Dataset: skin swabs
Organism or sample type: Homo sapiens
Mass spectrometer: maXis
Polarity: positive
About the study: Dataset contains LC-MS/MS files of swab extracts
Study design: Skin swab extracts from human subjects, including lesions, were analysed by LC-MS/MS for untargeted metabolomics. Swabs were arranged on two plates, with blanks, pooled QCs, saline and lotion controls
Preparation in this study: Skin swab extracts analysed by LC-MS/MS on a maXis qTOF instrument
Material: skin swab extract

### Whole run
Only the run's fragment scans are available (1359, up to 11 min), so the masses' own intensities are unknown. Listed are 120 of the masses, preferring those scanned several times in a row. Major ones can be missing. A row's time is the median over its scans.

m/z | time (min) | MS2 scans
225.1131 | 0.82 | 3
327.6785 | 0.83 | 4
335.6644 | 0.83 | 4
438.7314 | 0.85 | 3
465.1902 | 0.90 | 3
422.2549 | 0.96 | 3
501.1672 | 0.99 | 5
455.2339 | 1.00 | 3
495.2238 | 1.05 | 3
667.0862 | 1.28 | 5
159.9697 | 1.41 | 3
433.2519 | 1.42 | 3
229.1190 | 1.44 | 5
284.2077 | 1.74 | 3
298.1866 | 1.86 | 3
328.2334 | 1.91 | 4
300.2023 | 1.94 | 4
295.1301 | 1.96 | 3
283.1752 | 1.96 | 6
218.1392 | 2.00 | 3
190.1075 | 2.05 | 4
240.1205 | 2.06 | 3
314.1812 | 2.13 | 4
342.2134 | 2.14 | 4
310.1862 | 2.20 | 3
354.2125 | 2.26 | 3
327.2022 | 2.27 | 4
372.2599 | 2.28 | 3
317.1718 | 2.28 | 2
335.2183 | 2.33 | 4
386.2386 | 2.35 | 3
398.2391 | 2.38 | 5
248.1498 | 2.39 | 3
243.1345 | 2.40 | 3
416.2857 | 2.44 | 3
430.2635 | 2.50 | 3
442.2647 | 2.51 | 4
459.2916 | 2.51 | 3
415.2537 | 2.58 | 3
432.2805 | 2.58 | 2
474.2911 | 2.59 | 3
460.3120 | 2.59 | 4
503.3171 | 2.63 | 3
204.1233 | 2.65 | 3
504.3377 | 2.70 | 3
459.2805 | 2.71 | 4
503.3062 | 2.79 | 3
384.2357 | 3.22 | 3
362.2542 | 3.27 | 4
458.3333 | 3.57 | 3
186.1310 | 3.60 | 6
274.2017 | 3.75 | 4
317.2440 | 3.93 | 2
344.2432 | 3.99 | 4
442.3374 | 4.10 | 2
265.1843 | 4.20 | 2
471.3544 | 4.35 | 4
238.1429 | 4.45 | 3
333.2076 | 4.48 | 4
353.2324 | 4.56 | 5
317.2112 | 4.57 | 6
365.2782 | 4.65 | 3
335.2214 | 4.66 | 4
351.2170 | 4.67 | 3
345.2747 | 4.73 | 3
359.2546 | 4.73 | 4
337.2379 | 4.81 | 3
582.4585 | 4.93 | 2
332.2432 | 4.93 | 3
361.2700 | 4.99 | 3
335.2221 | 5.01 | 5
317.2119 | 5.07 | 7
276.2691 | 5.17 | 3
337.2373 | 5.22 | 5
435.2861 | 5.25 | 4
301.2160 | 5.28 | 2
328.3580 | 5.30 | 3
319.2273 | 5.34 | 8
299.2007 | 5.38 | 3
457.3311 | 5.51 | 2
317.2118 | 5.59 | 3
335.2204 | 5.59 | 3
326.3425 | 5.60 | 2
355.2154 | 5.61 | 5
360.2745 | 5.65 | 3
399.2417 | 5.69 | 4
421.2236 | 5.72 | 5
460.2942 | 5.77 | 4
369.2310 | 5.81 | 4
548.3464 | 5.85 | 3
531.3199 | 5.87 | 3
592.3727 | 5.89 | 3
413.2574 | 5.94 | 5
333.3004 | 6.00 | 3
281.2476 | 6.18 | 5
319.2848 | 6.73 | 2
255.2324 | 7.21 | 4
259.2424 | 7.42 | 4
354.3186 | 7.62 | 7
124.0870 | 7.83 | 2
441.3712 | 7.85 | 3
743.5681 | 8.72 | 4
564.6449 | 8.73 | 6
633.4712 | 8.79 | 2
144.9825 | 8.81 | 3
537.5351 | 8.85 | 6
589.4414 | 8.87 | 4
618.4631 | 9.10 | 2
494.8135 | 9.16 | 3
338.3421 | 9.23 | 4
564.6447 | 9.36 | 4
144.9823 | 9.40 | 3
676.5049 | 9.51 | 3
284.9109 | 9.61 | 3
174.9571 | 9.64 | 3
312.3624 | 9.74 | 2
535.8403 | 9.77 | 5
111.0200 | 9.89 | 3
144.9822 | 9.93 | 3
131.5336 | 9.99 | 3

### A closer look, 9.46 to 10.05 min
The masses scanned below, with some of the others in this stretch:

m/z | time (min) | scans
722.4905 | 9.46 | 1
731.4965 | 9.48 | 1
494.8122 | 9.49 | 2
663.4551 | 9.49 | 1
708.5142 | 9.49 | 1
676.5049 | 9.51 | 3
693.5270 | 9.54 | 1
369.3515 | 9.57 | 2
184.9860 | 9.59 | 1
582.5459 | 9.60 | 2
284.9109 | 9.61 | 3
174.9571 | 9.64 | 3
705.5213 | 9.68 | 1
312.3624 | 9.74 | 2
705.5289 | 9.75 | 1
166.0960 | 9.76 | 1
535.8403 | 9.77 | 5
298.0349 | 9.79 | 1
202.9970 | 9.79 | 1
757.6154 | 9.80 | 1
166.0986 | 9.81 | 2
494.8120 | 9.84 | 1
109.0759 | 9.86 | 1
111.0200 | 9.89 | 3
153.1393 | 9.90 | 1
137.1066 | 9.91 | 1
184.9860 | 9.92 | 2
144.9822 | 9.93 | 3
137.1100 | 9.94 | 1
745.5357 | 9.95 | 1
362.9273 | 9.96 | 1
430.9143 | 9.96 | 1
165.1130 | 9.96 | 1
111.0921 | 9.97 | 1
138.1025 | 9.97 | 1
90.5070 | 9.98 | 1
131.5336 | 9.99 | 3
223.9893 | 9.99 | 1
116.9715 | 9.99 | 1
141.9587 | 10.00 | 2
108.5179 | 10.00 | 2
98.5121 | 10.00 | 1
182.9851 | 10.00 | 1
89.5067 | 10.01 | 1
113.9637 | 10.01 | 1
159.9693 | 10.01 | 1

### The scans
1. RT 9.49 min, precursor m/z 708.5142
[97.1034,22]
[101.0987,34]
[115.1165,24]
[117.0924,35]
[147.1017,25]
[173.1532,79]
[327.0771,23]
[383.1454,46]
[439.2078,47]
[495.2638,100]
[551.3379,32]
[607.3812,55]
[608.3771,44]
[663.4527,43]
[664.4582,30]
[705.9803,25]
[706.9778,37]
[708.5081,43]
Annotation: Mass differences fit C2H7N to 663.4527. Candidate ion formulas, none certain: C37H75NO9P+ 0.13. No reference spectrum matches.

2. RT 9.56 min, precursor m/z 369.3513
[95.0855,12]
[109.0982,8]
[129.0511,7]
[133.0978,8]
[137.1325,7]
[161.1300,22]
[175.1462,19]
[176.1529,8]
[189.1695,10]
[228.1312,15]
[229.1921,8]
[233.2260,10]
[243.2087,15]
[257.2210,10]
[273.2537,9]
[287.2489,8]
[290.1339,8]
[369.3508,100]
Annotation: Ion formula probably C27H45+.

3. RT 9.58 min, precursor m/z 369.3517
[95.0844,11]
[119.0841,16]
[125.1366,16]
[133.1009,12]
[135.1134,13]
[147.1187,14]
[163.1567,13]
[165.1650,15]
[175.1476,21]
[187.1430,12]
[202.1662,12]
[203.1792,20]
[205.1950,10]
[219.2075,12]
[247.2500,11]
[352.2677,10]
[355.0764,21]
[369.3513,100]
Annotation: Ion formula probably C27H45+. A better scan would help confirm this.

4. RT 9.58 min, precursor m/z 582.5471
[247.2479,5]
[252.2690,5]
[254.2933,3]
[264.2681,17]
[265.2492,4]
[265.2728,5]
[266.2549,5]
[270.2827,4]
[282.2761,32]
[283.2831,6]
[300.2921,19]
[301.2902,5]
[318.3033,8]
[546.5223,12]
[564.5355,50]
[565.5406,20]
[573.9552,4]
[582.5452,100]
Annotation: Likely formula C36H71NO4 ([M+H]+, ion C36H72NO4+). Likely class: Sphingolipids.
Fragment ions:
  582.5452 = C36H72NO4+ precursor
  564.5355 = C36H70NO3+ (H2O lost)
  546.5223 = C36H68NO2+ (2 H2O lost)
  318.3033 = C18H40NO3+
  301.2902 = C22H37+
  300.2921 = C18H38NO2+
  282.2761 = C18H36NO+
  265.2492 = C18H33O+
  264.2681 = C18H34N+
  252.2690 = C17H34N+

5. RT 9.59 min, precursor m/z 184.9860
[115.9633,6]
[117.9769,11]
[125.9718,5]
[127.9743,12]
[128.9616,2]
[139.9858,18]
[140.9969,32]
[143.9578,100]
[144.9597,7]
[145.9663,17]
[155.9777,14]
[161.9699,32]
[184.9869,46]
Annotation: Reads as inorganic or metal-containing ion. A better scan would help confirm this.

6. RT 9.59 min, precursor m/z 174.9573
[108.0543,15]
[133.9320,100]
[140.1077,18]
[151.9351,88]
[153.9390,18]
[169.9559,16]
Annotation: Reads as inorganic or metal-containing ion.

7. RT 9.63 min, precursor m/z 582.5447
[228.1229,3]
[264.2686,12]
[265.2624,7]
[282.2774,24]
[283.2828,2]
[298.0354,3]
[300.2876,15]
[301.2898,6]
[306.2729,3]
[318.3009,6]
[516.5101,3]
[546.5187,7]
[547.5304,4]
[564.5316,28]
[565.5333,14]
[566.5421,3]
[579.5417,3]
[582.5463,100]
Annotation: The ion is C36H72NO4+. Likely class: Sphingolipids.
Fragment ions:
  582.5463 = C36H72NO4+ precursor
  564.5316 = C36H70NO3+ (H2O lost)
  546.5187 = C36H68NO2+ (2 H2O lost)
  516.5101 = C35H66NO+
  318.3009 = C18H40NO3+
  300.2876 = C18H38NO2+
  282.2774 = C18H36NO+
  264.2686 = C18H34N+

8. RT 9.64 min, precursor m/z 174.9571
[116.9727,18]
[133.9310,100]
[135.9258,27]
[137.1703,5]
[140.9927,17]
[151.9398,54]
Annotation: Reads as inorganic or metal-containing ion.

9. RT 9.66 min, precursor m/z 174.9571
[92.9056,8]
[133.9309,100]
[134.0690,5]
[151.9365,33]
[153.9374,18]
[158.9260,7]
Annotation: Reads as inorganic or metal-containing ion.

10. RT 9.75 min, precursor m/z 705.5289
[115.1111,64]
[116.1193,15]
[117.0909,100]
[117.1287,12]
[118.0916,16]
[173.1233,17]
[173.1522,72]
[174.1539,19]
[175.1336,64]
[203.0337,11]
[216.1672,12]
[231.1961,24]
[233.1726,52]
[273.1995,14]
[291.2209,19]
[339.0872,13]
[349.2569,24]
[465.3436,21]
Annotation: Low-mass fragments fit 117.1287 C7H17O+, 116.1193 C5H14N3+. No confident formula. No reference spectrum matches.

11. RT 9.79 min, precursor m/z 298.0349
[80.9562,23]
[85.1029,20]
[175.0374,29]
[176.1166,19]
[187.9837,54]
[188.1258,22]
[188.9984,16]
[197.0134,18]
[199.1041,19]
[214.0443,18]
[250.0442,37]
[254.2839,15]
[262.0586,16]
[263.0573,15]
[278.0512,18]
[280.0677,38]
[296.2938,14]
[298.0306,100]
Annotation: Mass differences fit HCl to 262.0586. Low-mass fragments fit 85.1029 C6H13+. No confident formula. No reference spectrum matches.

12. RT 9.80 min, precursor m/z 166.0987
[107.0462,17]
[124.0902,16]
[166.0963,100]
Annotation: Likely formula C8H11N3O ([M+H]+, ion C8H12N3O+). A better scan would help confirm this.

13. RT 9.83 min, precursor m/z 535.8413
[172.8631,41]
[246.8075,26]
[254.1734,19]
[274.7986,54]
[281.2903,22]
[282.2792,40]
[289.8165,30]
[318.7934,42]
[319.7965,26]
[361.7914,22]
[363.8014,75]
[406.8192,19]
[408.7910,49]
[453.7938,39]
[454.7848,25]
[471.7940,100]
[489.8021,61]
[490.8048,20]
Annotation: Mass differences fit C2H6O to 489.8021. No confident formula. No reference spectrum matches.

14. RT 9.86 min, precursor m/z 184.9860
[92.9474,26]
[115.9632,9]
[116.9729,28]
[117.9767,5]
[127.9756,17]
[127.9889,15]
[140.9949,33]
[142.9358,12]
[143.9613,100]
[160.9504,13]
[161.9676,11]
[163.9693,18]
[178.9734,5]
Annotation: Reads as inorganic or metal-containing ion. A better scan would help confirm this.

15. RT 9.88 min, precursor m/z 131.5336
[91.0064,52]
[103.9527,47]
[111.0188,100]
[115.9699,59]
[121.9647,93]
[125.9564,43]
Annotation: Reads as inorganic or metal-containing ion.

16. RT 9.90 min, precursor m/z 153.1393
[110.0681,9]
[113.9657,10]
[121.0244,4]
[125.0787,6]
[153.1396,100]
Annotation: The ion is C9H17N2+. A better scan would help confirm this.

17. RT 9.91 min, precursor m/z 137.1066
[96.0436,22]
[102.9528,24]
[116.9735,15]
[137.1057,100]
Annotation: Ion formula probably C8H13N2+. A better scan would help confirm this.

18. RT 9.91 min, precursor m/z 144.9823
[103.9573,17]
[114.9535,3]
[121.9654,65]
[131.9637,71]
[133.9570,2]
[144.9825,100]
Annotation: Reads as inorganic or metal-containing ion.

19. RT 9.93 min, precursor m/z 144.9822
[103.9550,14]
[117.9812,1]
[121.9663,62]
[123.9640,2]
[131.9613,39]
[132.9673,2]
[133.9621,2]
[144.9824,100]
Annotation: Reads as inorganic or metal-containing ion.

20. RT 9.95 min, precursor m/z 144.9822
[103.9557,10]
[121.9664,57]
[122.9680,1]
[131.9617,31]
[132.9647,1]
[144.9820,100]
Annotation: Likely chromium adduct ion: CrC2H7NO3+. A better scan would help confirm this.

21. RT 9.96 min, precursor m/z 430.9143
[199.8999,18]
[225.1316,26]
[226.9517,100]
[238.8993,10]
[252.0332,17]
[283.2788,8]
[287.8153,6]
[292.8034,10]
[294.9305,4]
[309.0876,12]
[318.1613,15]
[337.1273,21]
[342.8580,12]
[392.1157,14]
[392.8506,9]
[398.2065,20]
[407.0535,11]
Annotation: Reads as salt cluster ion. A better scan would help confirm this.

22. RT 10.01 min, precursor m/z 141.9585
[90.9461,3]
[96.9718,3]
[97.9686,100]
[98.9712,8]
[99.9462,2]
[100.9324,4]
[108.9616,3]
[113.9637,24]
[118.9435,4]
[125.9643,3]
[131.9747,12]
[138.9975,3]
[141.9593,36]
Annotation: Reads as inorganic or metal-containing ion.

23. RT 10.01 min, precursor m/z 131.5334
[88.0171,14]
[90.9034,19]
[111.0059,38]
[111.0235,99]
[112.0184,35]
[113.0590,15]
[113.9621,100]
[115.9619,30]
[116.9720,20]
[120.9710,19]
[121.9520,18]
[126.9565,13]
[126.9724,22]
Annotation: Reads as inorganic or metal-containing ion. A better scan would help confirm this.

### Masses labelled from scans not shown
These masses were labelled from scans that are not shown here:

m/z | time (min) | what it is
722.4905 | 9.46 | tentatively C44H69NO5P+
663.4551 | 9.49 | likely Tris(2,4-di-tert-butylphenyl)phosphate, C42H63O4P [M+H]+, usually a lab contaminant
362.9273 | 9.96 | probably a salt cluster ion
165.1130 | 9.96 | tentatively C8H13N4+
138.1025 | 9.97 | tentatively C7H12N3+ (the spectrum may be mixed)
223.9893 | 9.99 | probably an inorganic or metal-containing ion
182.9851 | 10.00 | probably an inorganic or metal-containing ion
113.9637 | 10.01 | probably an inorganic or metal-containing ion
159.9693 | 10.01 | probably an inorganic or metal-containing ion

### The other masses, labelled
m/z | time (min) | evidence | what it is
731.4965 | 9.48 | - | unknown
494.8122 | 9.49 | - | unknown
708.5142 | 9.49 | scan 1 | unknown
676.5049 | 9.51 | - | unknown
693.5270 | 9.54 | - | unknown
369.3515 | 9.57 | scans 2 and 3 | tentatively C27H45+
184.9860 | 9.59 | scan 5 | probably an inorganic or metal-containing ion
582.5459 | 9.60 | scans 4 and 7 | probably C36H71NO4 [M+H]+
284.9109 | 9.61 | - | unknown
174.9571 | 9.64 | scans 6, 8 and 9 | probably an inorganic or metal-containing ion
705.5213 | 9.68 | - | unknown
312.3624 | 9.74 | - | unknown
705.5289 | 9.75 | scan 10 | unknown
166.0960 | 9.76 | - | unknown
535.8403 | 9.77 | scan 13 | unknown
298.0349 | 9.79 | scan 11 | unknown
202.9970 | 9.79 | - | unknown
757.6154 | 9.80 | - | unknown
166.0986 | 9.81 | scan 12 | probably C8H11N3O [M+H]+
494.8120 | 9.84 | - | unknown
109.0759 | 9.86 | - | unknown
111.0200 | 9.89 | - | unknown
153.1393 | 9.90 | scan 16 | probably C9H17N2+
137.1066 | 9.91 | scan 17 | tentatively C8H13N2+
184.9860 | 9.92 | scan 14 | probably an inorganic or metal-containing ion
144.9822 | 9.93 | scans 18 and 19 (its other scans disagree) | probably an inorganic or metal-containing ion
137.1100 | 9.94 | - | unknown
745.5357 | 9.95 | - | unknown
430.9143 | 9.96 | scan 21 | probably a salt cluster ion
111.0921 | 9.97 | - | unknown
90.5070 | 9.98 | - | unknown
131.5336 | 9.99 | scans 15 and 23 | probably an inorganic or metal-containing ion
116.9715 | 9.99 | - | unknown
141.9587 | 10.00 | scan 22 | probably an inorganic or metal-containing ion
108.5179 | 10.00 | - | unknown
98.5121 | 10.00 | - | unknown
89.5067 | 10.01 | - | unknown